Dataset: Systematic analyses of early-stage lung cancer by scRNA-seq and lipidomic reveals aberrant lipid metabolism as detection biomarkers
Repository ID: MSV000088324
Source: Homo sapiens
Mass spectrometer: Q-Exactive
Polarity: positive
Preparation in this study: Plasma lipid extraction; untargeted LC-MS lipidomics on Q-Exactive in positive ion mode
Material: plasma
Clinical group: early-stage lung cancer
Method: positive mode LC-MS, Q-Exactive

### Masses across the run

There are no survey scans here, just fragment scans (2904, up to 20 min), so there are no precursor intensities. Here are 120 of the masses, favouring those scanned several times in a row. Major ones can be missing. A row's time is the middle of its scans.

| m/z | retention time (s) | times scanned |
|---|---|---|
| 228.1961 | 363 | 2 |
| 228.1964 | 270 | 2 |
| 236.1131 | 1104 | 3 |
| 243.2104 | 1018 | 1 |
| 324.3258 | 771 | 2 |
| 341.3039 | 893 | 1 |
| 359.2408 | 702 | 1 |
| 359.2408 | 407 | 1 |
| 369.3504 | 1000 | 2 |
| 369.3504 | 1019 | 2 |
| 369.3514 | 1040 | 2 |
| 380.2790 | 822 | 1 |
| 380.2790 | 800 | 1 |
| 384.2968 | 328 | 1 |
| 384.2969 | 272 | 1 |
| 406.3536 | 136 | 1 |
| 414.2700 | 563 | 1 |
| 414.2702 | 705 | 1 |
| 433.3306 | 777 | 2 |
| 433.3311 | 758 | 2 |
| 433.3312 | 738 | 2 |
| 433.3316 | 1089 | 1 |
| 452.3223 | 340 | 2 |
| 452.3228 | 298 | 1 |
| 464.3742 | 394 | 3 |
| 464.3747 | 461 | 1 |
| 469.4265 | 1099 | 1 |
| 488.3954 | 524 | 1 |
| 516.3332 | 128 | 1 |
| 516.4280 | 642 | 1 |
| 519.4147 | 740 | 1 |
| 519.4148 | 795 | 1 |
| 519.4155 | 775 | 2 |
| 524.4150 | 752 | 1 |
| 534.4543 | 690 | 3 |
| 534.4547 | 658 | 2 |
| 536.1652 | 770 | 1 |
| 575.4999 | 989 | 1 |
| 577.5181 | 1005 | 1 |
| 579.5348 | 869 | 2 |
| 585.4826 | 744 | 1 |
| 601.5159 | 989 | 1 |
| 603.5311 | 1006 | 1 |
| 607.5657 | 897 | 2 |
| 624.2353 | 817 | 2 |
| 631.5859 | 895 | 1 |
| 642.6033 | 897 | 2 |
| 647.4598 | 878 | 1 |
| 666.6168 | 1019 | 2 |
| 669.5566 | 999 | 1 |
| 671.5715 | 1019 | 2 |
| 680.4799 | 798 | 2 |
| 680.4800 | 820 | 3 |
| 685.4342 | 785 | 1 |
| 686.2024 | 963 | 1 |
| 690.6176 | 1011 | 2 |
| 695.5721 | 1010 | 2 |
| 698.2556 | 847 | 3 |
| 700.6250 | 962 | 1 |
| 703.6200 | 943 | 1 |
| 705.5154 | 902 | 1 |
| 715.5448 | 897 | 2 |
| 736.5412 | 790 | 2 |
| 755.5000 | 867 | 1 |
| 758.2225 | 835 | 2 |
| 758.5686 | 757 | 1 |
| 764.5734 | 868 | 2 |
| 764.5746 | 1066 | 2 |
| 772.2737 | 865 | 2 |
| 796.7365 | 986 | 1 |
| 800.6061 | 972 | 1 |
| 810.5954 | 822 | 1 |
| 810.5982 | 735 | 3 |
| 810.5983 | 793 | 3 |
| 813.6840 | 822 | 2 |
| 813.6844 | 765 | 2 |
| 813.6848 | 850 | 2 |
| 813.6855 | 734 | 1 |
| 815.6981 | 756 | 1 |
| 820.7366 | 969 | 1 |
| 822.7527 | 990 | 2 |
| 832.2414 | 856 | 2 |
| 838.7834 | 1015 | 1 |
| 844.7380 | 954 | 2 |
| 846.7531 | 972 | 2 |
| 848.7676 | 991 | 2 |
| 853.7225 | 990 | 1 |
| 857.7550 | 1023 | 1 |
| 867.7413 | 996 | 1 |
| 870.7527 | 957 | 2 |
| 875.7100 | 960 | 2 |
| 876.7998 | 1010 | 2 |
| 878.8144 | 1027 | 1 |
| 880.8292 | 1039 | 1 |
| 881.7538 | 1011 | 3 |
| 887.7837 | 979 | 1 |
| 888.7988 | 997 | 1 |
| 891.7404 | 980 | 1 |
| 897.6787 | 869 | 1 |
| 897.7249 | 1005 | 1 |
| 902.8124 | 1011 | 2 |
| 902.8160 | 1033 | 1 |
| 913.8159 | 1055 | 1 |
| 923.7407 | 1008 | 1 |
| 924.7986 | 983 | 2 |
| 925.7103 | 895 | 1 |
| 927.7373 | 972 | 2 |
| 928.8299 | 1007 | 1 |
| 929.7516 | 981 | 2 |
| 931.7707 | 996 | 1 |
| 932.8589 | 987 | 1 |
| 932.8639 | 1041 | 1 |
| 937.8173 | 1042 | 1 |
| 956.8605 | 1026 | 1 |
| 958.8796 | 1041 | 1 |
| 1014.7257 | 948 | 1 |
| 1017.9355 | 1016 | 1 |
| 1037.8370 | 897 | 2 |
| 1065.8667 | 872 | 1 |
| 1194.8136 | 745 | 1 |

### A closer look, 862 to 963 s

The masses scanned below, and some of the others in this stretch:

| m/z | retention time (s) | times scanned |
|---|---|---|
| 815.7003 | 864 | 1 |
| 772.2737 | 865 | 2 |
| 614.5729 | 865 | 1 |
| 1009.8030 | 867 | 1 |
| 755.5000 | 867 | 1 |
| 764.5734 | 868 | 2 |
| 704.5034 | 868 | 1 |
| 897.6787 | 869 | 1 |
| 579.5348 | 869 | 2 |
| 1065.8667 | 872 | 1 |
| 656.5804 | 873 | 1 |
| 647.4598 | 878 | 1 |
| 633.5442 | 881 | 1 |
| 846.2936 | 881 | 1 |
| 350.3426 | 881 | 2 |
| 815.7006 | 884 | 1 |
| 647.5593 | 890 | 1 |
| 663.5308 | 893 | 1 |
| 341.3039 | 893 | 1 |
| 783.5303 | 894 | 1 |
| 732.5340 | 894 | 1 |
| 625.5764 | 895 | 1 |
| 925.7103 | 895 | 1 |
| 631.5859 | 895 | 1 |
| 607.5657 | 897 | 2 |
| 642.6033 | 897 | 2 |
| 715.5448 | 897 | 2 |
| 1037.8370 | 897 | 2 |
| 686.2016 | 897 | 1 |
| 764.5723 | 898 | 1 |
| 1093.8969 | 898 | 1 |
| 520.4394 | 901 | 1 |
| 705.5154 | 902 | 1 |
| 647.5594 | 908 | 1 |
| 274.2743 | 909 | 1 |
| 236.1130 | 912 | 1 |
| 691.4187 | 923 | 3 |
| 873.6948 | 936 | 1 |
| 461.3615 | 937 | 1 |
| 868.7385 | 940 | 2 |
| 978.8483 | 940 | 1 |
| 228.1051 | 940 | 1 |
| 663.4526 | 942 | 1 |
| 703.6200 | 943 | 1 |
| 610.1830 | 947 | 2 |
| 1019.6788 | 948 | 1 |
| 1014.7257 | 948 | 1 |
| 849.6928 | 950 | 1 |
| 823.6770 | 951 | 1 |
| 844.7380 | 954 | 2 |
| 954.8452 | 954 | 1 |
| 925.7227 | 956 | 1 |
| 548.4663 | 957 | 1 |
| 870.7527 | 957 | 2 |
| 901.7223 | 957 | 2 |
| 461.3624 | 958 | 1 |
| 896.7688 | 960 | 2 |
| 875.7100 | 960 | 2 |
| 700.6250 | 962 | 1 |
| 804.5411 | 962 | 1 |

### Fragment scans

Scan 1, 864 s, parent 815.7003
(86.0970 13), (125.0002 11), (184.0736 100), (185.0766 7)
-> sphingomyelin; SM 42:1;O2; C47H95N2O6P; [M+H]+.
Fragment ions:
- m/z 86.0970 C5H12N+
- m/z 125.0002 C2H6O4P+
- m/z 184.0736 C5H15NO4P+

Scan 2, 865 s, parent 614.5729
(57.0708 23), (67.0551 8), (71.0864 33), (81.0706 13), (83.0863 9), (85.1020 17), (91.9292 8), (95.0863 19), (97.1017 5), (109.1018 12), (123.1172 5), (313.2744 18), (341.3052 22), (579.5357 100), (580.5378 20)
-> Lipid: DG 16:0_18:0 (C37H72O5, [M+NH4]+). Branching and the place of the chain on the backbone are not determined.
Fragment ions:
- m/z 57.0708 C4H9+
- m/z 67.0551 C5H7+
- m/z 71.0864 C5H11+
- m/z 81.0706 C6H9+
- m/z 83.0863 C6H11+
- m/z 85.1020 C6H13+
- m/z 95.0863 C7H11+
- m/z 97.1017 C7H13+
- m/z 109.1018 C8H13+
- m/z 123.1172 C9H15+
- m/z 313.2744 C19H37O3+
- m/z 341.3052 C21H41O3+
- m/z 579.5357 C37H71O4+ (loss of H2O + NH3)

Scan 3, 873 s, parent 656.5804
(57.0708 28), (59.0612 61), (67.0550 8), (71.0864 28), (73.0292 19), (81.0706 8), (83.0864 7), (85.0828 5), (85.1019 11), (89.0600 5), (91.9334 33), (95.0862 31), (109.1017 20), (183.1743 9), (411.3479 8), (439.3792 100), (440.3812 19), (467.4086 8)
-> triacylglycerol; TG 36:0; C39H74O6; [M+NH4]+.
Fragment ions:
- m/z 57.0708 C4H9+
- m/z 67.0550 C5H7+
- m/z 71.0864 C5H11+
- m/z 73.0292 C3H5O2+
- m/z 81.0706 C6H9+
- m/z 83.0864 C6H11+
- m/z 85.1019 C6H13+
- m/z 95.0862 C7H11+
- m/z 109.1017 C8H13+
- m/z 183.1743 C12H23O+
- m/z 411.3479 C25H47O4+
- m/z 439.3792 C27H51O4+
- m/z 467.4086 C29H55O4+ (loss of C10H23NO2)

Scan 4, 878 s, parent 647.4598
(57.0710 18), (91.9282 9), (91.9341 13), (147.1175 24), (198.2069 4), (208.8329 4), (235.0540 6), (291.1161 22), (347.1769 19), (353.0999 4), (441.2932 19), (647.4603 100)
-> C42H64O3P+; most likely C42H63O3P as [M+H]+. No structure assigned. (p = 0.94). Class: Benzene and substituted derivatives.
Fragment ions:
- m/z 57.0710 C4H9+
- m/z 147.1175 C11H15+
- m/z 647.4603 C42H64O3P+ (precursor)

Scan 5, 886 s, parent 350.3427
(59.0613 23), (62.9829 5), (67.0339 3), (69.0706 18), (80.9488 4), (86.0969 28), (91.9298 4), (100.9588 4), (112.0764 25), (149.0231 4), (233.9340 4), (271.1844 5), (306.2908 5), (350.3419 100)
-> C23H44NO+; most likely C23H43NO as [M+H]+. No structure assigned. (p = 0.86). Class: Piperidines.
Fragment ions:
- m/z 69.0706 C5H9+
- m/z 86.0969 C5H12N+
- m/z 112.0764 C6H10NO+
- m/z 350.3419 C23H44NO+ (precursor)

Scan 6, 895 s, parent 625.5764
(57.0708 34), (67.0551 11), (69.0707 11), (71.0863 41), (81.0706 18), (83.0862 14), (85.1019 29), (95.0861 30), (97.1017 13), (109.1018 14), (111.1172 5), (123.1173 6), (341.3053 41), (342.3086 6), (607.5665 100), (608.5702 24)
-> Level 3: C39H76O5 | [M+H]+ | DG 18:0_18:0 or isomer. Class: diacylglycerol.
Fragment ions:
- m/z 57.0708 C4H9+
- m/z 67.0551 C5H7+
- m/z 69.0707 C5H9+
- m/z 71.0863 C5H11+
- m/z 81.0706 C6H9+
- m/z 83.0862 C6H11+
- m/z 85.1019 C6H13+
- m/z 95.0861 C7H11+
- m/z 97.1017 C7H13+
- m/z 109.1018 C8H13+
- m/z 111.1172 C8H15+
- m/z 123.1173 C9H15+
- m/z 341.3053 C21H41O3+
- m/z 607.5665 C39H75O4+ (loss of H2O)

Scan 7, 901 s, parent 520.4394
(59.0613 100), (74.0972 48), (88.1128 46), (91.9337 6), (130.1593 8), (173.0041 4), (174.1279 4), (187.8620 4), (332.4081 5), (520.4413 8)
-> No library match. Formula: undetermined. By mass alone: 130.1593 C8H20N+, 88.1128 C5H14N+, 74.0972 C4H12N+, 59.0613 C2H7N2+.

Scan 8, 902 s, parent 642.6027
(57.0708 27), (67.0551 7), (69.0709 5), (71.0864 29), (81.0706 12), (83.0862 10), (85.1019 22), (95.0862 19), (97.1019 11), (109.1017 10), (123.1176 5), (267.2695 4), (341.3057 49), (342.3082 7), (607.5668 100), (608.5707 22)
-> Appears at about the same time as scan 6, and the two masses fit one molecule, C39H76O5, as [M+H]+ there and [M+NH4]+ here. DG 18:0_18:0, C39H76O5, [M+NH4]+; diacylglycerol by its class-specific fragments.
Fragment ions:
- m/z 57.0708 C4H9+
- m/z 67.0551 C5H7+
- m/z 69.0709 C5H9+
- m/z 71.0864 C5H11+
- m/z 81.0706 C6H9+
- m/z 83.0862 C6H11+
- m/z 85.1019 C6H13+
- m/z 95.0862 C7H11+
- m/z 97.1019 C7H13+
- m/z 109.1017 C8H13+
- m/z 123.1176 C9H15+
- m/z 267.2695 C18H35O+
- m/z 341.3057 C21H41O3+
- m/z 607.5668 C39H75O4+ (loss of H2O + NH3)

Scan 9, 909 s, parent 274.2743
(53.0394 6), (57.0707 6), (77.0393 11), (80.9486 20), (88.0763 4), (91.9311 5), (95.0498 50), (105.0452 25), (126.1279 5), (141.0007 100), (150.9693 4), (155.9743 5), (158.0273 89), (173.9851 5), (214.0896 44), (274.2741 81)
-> The ion is C16H36NO2+. Some main peaks are unassigned, so the spectrum may be mixed.

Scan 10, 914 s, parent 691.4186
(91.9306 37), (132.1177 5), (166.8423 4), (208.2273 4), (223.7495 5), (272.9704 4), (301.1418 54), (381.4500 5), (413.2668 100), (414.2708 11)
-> Ion formula probably C40H60NaO8+. A better scan would help confirm this. (p = 0.69).
Ranked candidates for C40H60O8 [M+Na]+:
- CCC(C)C(=O)c1c(O)c(CC=C(C)C)c(O)c(C(CCCCC(C)C)c2c(O)c(CC=C(C)C)c(O)c(C(O)C(C)CC)c2O)c1O (in silico): 11%
- none of these: 89%

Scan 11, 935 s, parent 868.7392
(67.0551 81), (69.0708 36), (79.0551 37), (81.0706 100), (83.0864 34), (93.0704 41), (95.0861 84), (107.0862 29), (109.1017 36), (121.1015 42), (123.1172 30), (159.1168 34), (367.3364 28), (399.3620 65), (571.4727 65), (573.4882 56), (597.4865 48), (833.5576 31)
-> Level 3: TG 52:6 | C55H94O6 | [M+NH4]+.
Fragment ions:
- m/z 67.0551 C5H7+
- m/z 69.0708 C5H9+
- m/z 79.0551 C6H7+
- m/z 81.0706 C6H9+
- m/z 83.0864 C6H11+
- m/z 93.0704 C7H9+
- m/z 95.0861 C7H11+
- m/z 107.0862 C8H11+
- m/z 109.1017 C8H13+
- m/z 121.1015 C9H13+
- m/z 123.1172 C9H15+
- m/z 159.1168 C12H15+
- m/z 367.3364 C27H43+
- m/z 399.3620 C28H47O+
- m/z 571.4727 C37H63O4+
- m/z 573.4882 C37H65O4+
- m/z 597.4865 C39H65O4+

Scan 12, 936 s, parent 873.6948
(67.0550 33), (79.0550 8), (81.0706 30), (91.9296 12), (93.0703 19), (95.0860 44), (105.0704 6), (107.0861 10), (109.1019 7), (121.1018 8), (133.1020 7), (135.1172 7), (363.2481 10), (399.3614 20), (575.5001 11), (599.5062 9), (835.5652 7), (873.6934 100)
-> Elutes with scan 11, and together they fit one molecule, C55H94O6, as [M+NH4]+ there and [M+Na]+ here. So this ion is probably C55H94NaO6+.
Fragment ions:
- m/z 67.0550 C5H7+
- m/z 79.0550 C6H7+
- m/z 81.0706 C6H9+
- m/z 93.0703 C7H9+
- m/z 95.0860 C7H11+
- m/z 105.0704 C8H9+
- m/z 107.0861 C8H11+
- m/z 109.1019 C8H13+
- m/z 121.1018 C9H13+
- m/z 133.1020 C10H13+
- m/z 135.1172 C10H15+
- m/z 363.2481 C20H36NaO4+
- m/z 873.6934 C55H94NaO6+ (precursor)

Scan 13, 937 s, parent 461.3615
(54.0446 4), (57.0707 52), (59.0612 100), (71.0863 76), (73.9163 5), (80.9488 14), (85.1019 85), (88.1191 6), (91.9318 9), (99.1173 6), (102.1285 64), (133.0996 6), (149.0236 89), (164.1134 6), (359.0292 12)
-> C29H49O4+; most likely C29H48O4 as [M+H]+. No structure assigned. A better scan would help confirm this. (p = 0.79).
Fragment ions:
- m/z 57.0707 C4H9+
- m/z 71.0863 C5H11+
- m/z 85.1019 C6H13+
- m/z 99.1173 C7H15+
- m/z 149.0236 C8H5O3+

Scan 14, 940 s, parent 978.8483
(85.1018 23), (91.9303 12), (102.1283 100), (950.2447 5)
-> Ion formula probably C63H112NO6+. (p = 0.77).
Fragment ions:
- m/z 85.1018 C6H13+
- m/z 102.1283 C6H16N+

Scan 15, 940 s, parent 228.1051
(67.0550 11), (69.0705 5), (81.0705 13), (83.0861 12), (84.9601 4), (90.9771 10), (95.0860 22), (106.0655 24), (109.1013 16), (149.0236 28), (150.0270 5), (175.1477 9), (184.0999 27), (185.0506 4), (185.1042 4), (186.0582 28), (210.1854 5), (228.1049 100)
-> Ion formula probably C11H18NO2S+. This spectrum alone may not be enough to confirm it. (p = 0.76).
Fragment ions:
- m/z 67.0550 C5H7+ (loss of C6H11NO2S)
- m/z 69.0705 C5H9+ (loss of C6H9NO2S)
- m/z 81.0705 C6H9+ (loss of C5H9NO2S)
- m/z 83.0861 C6H11+ (loss of C5H7NO2S)
- m/z 95.0860 C7H11+ (loss of C4H7NO2S)
- m/z 106.0655 C7H8N+ (loss of C4H10O2S)
- m/z 109.1013 C8H13+ (loss of C3H5NO2S)
- m/z 186.0582 C8H12NO2S+ (loss of C3H6)
- m/z 228.1049 C11H18NO2S+ (precursor)

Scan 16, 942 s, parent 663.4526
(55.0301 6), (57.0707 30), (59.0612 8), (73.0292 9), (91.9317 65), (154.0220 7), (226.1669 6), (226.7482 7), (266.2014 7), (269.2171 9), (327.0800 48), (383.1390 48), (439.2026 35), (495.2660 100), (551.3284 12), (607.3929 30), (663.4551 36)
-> Likely Tris(2,4-di-tert-butylphenyl)phosphate, CC(C)(C)c1ccc(OP(=O)(Oc2ccc(C(C)(C)C)cc2C(C)(C)C)Oc2ccc(C(C)(C)C)cc2C(C)(C)C)c(C(C)(C)C)c1 or a close isomer (C42H63O4P, [M+H]+). (p = 0.76). Class: Organic phosphoric acids and derivatives.
Ranked candidates for C42H63O4P [M+H]+:
- Tris(2,4-di-tert-butylphenyl)phosphate, CC(C)(C)c1ccc(OP(=O)(Oc2ccc(C(C)(C)C)cc2C(C)(C)C)Oc2ccc(C(C)(C)C)cc2C(C)(C)C)c(C(C)(C)C)c1: 41%
- tris(3,5-ditert-butylphenyl) phosphate, CC(C)(C)c1cc(OP(=O)(Oc2cc(C(C)(C)C)cc(C(C)(C)C)c2)Oc2cc(C(C)(C)C)cc(C(C)(C)C)c2)cc(C(C)(C)C)c1: 5%
- tris[2-(2,4,4-trimethylpentan-2-yl)phenyl] phosphate, CC(C)(C)CC(C)(C)c1ccccc1OP(=O)(Oc1ccccc1C(C)(C)CC(C)(C)C)Oc1ccccc1C(C)(C)CC(C)(C)C: 5%
- none of these: 49%
Fragment ions:
- m/z 57.0707 C4H9+
- m/z 383.1390 C22H24O4P+
- m/z 439.2026 C26H32O4P+
- m/z 495.2660 C30H40O4P+ (loss of C12H24)
- m/z 551.3284 C34H48O4P+ (loss of C8H16)
- m/z 607.3929 C38H56O4P+ (loss of C4H8)
- m/z 663.4551 C42H64O4P+ (precursor)

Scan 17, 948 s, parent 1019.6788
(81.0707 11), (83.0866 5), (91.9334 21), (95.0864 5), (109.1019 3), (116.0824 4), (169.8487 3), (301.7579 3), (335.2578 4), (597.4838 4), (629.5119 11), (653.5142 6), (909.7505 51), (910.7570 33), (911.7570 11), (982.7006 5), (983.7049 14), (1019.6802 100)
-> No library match. Formula: undetermined. Precursor loses HCl to 983.7049. By mass alone: 109.1019 C8H13+, 95.0864 C7H11+, 83.0866 C6H11+, 81.0707 C6H9+.

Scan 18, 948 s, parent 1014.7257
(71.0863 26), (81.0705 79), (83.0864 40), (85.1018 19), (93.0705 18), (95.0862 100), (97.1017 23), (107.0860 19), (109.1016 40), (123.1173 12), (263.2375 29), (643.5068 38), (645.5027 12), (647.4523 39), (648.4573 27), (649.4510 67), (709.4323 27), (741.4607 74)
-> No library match. Formula: undetermined. By mass alone: 123.1173 C9H15+, 109.1016 C8H13+, 107.0860 C8H11+, 97.1017 C7H13+, 95.0862 C7H11+, 93.0705 C7H9+, 85.1018 C6H13+, 83.0864 C6H11+, 81.0705 C6H9+, 71.0863 C5H11+.

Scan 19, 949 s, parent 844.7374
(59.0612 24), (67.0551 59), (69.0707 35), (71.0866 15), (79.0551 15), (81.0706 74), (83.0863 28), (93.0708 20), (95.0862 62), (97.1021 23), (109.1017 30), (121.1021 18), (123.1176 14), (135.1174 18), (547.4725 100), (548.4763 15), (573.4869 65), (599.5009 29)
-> [M+NH4]+ of TG 50:4, C53H94O6 (rule-based lipid annotation).
Fragment ions:
- m/z 67.0551 C5H7+
- m/z 69.0707 C5H9+
- m/z 71.0866 C5H11+
- m/z 79.0551 C6H7+
- m/z 81.0706 C6H9+
- m/z 83.0863 C6H11+
- m/z 93.0708 C7H9+
- m/z 95.0862 C7H11+
- m/z 97.1021 C7H13+
- m/z 109.1017 C8H13+
- m/z 121.1021 C9H13+
- m/z 123.1176 C9H15+
- m/z 135.1174 C10H15+
- m/z 547.4725 C35H63O4+
- m/z 573.4869 C37H65O4+
- m/z 599.5009 C39H67O4+

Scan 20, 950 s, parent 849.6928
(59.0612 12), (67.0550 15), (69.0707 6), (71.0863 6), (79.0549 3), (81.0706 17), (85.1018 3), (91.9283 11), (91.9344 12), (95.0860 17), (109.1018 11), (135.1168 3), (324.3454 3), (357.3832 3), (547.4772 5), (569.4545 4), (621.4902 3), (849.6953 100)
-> Appears at about the same time as scan 19, and the two masses fit one molecule, C53H94O6, as [M+NH4]+ there and [M+Na]+ here. So this ion is probably C53H94NaO6+.
Fragment ions:
- m/z 67.0550 C5H7+
- m/z 69.0707 C5H9+
- m/z 71.0863 C5H11+
- m/z 79.0549 C6H7+
- m/z 81.0706 C6H9+
- m/z 85.1018 C6H13+
- m/z 95.0860 C7H11+
- m/z 109.1018 C8H13+
- m/z 135.1168 C10H15+
- m/z 547.4772 C35H63O4+
- m/z 621.4902 C39H66NaO4+
- m/z 849.6953 C53H94NaO6+ (precursor)

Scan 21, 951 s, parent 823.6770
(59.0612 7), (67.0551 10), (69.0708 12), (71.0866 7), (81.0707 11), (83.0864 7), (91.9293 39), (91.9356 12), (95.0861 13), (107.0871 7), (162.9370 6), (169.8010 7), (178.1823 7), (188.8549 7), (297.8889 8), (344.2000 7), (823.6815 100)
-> Ion formula probably C51H92NaO6+. A better scan would help confirm this.

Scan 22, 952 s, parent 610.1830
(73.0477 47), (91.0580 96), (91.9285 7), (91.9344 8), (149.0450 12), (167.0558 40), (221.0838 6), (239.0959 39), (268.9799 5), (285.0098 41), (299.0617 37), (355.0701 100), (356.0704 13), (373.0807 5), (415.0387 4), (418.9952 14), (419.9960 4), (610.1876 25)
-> Reads as siloxane background ion. (p = 0.95)

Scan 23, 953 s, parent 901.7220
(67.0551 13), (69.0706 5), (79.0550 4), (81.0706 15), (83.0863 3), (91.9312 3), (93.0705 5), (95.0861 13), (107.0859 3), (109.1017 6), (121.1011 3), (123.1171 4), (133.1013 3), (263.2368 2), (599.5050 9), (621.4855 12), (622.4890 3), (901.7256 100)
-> Ion formula probably C57H98NaO6+.
Fragment ions:
- m/z 67.0551 C5H7+
- m/z 69.0706 C5H9+
- m/z 79.0550 C6H7+
- m/z 81.0706 C6H9+
- m/z 83.0863 C6H11+
- m/z 93.0705 C7H9+
- m/z 95.0861 C7H11+
- m/z 107.0859 C8H11+
- m/z 109.1017 C8H13+
- m/z 121.1011 C9H13+
- m/z 123.1171 C9H15+
- m/z 133.1013 C10H13+
- m/z 901.7256 C57H98NaO6+ (precursor)

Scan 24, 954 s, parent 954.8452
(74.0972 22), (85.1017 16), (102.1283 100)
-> Ion formula probably C61H112NO6+. (p = 0.77).
Fragment ions:
- m/z 85.1017 C6H13+

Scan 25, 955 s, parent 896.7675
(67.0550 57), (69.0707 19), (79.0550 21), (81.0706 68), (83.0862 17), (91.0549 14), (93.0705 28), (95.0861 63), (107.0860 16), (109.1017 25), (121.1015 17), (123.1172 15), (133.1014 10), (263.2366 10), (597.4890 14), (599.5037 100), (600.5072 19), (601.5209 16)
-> Lipid: TG 54:6 (C57H98O6, [M+NH4]+).
Fragment ions:
- m/z 67.0550 C5H7+
- m/z 69.0707 C5H9+
- m/z 79.0550 C6H7+
- m/z 81.0706 C6H9+
- m/z 83.0862 C6H11+
- m/z 91.0549 C7H7+
- m/z 93.0705 C7H9+
- m/z 95.0861 C7H11+
- m/z 107.0860 C8H11+
- m/z 109.1017 C8H13+
- m/z 121.1015 C9H13+
- m/z 123.1172 C9H15+
- m/z 133.1014 C10H13+
- m/z 263.2366 C18H31O+
- m/z 597.4890 C39H65O4+
- m/z 599.5037 C39H67O4+
- m/z 601.5209 C39H69O4+

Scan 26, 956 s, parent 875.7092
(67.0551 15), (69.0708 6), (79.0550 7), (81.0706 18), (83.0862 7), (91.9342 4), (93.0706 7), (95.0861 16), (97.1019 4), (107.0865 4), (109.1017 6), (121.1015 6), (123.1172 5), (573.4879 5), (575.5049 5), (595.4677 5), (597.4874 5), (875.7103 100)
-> Ion formula probably C55H96NaO6+.
Fragment ions:
- m/z 67.0551 C5H7+
- m/z 69.0708 C5H9+
- m/z 79.0550 C6H7+
- m/z 81.0706 C6H9+
- m/z 83.0862 C6H11+
- m/z 93.0706 C7H9+
- m/z 95.0861 C7H11+
- m/z 97.1019 C7H13+
- m/z 107.0865 C8H11+
- m/z 109.1017 C8H13+
- m/z 121.1015 C9H13+
- m/z 123.1172 C9H15+
- m/z 875.7103 C55H96NaO6+ (precursor)

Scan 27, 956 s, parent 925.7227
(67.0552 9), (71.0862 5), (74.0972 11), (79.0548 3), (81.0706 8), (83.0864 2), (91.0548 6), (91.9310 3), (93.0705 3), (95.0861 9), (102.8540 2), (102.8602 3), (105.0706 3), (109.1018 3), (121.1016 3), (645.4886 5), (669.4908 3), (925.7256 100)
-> The ion is C59H98NaO6+. (p = 0.91). Class: Glycerolipids. A better scan would help confirm this.
Fragment ions:
- m/z 67.0552 C5H7+
- m/z 71.0862 C5H11+
- m/z 79.0548 C6H7+
- m/z 81.0706 C6H9+
- m/z 83.0864 C6H11+
- m/z 91.0548 C7H7+
- m/z 93.0705 C7H9+
- m/z 95.0861 C7H11+
- m/z 105.0706 C8H9+
- m/z 109.1018 C8H13+
- m/z 121.1016 C9H13+
- m/z 669.4908 C43H66NaO4+
- m/z 925.7256 C59H98NaO6+ (precursor)

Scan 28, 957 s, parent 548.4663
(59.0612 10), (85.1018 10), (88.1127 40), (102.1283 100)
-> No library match. Formula candidates: C34H62NO4+ 0.64. By mass alone: 102.1283 C6H16N+, 88.1127 C5H14N+, 85.1018 C6H13+.

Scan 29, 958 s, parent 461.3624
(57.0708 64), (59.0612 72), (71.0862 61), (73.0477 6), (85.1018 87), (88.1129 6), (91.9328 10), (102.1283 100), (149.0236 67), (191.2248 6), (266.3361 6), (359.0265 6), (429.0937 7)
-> C29H49O4+; most likely C29H48O4 as [M+H]+. No structure assigned. (p = 0.87).
Fragment ions:
- m/z 57.0708 C4H9+
- m/z 71.0862 C5H11+
- m/z 85.1018 C6H13+
- m/z 149.0236 C8H5O3+

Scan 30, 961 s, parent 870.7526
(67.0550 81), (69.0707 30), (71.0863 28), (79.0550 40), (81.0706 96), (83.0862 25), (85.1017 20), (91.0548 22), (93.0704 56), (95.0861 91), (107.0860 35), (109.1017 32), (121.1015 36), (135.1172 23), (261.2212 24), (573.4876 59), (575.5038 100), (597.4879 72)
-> [M+NH4]+ of TG 52:5, C55H96O6 (rule-based lipid annotation).
Fragment ions:
- m/z 67.0550 C5H7+
- m/z 69.0707 C5H9+
- m/z 71.0863 C5H11+
- m/z 79.0550 C6H7+
- m/z 81.0706 C6H9+
- m/z 83.0862 C6H11+
- m/z 85.1017 C6H13+
- m/z 91.0548 C7H7+
- m/z 93.0704 C7H9+
- m/z 95.0861 C7H11+
- m/z 107.0860 C8H11+
- m/z 109.1017 C8H13+
- m/z 121.1015 C9H13+
- m/z 135.1172 C10H15+
- m/z 261.2212 C18H29O+
- m/z 573.4876 C37H65O4+
- m/z 575.5038 C37H67O4+
- m/z 597.4879 C39H65O4+

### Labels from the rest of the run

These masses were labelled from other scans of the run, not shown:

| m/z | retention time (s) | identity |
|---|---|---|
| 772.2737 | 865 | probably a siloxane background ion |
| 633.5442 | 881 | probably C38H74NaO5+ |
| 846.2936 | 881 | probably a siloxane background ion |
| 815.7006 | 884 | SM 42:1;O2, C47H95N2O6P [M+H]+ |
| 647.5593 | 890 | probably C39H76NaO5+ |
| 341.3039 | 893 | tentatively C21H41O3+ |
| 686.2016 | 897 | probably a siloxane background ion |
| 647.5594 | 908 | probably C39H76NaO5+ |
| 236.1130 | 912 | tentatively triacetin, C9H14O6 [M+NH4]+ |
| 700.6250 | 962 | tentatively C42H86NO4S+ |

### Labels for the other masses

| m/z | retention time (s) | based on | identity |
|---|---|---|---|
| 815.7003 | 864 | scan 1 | SM 42:1;O2, C47H95N2O6P [M+H]+ |
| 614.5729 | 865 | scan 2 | DG 16:0_18:0, C37H72O5 [M+NH4]+ |
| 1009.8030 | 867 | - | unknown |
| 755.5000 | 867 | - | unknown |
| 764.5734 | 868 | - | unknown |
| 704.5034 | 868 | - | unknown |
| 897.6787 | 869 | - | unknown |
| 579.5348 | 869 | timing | probably [M+H-H2O]+ of the molecule that gives 614.5729 (DG 16:0_18:0) |
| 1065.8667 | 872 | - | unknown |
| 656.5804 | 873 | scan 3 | TG 36:0, C39H74O6 [M+NH4]+ |
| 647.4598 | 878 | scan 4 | probably C42H63O3P [M+H]+ |
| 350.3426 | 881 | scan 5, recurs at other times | probably C23H43NO [M+H]+ (perhaps background, or a peak's tail) |
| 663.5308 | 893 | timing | probably [M+K]+ of the molecule that gives 642.6033 (DG 18:0_18:0) |
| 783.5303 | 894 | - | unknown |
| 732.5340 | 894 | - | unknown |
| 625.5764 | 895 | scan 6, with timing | probably [M+H]+ of the molecule that gives 642.6033 (DG 18:0_18:0) |
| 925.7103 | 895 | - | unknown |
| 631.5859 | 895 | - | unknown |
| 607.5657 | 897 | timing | probably [M+H-H2O]+ of the molecule that gives 642.6033 (DG 18:0_18:0) |
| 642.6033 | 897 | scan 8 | DG 18:0_18:0, C39H76O5 [M+NH4]+ |
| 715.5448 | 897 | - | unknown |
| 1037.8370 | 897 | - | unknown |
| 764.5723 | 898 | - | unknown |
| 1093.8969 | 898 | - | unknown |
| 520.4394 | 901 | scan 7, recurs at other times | unknown (perhaps background, or a peak's tail) |
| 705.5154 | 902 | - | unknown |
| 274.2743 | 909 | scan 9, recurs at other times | probably C16H36NO2+ (the spectrum may be mixed) (perhaps background, or a peak's tail) |
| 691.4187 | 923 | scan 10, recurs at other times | tentatively C40H60NaO8+ (perhaps background, or a peak's tail) |
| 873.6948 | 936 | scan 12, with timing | probably [M+Na]+ of the molecule that gives 868.7385 (TG 52:6) |
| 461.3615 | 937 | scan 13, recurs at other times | probably C29H48O4 [M+H]+ (perhaps background, or a peak's tail) |
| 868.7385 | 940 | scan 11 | TG 52:6, C55H94O6 [M+NH4]+ |
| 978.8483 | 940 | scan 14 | tentatively C63H112NO6+ |
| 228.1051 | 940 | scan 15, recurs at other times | tentatively C11H18NO2S+ (perhaps background, or a peak's tail) |
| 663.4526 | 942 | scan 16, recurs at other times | likely Tris(2,4-di-tert-butylphenyl)phosphate or an isomer, C42H63O4P [M+H]+, usually a lab contaminant (perhaps background, or a peak's tail) |
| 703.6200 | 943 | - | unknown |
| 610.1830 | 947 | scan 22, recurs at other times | probably a siloxane background ion (perhaps background, or a peak's tail) |
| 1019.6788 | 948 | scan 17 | unknown |
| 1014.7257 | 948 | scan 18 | unknown |
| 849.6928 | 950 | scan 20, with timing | probably [M+Na]+ of the molecule that gives 844.7380 (TG 50:4) |
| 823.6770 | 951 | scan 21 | tentatively C51H92NaO6+ |
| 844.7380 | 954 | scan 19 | TG 50:4, C53H94O6 [M+NH4]+ |
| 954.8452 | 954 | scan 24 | tentatively C61H112NO6+ |
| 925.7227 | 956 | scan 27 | probably C59H98NaO6+ |
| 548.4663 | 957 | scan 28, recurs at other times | unknown (perhaps background, or a peak's tail) |
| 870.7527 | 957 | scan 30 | TG 52:5, C55H96O6 [M+NH4]+ |
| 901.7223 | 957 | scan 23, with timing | probably [M+Na]+ of the molecule that gives 896.7688 (TG 54:6) |
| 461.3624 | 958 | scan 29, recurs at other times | probably C29H48O4 [M+H]+ (perhaps background, or a peak's tail) |
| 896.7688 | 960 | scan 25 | TG 54:6, C57H98O6 [M+NH4]+ |
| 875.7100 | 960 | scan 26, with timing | probably [M+Na]+ of the molecule that gives 870.7527 (TG 52:5) |
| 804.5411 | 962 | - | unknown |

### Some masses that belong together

- At 865 s, 2 masses probably come from one molecule, DG 16:0_18:0 (C37H72O5): 614.5729 [M+NH4]+ and 579.5348 [M+H-H2O]+.
- At 897 s, 4 masses probably come from one molecule, DG 18:0_18:0 (C39H76O5): 642.6033 [M+NH4]+, 625.5764 [M+H]+, 663.5308 [M+K]+ and 607.5657 [M+H-H2O]+.
- At 940 s, 2 masses probably come from one molecule, TG 52:6 (C55H94O6): 868.7385 [M+NH4]+ and 873.6948 [M+Na]+.
- At 954 s, 2 masses probably come from one molecule, TG 50:4 (C53H94O6): 844.7380 [M+NH4]+ and 849.6928 [M+Na]+.
- At 957 s, 2 masses probably come from one molecule, TG 52:5 (C55H96O6): 870.7527 [M+NH4]+ and 875.7100 [M+Na]+.
- At 960 s, 2 masses probably come from one molecule, TG 54:6 (C57H98O6): 896.7688 [M+NH4]+ and 901.7223 [M+Na]+.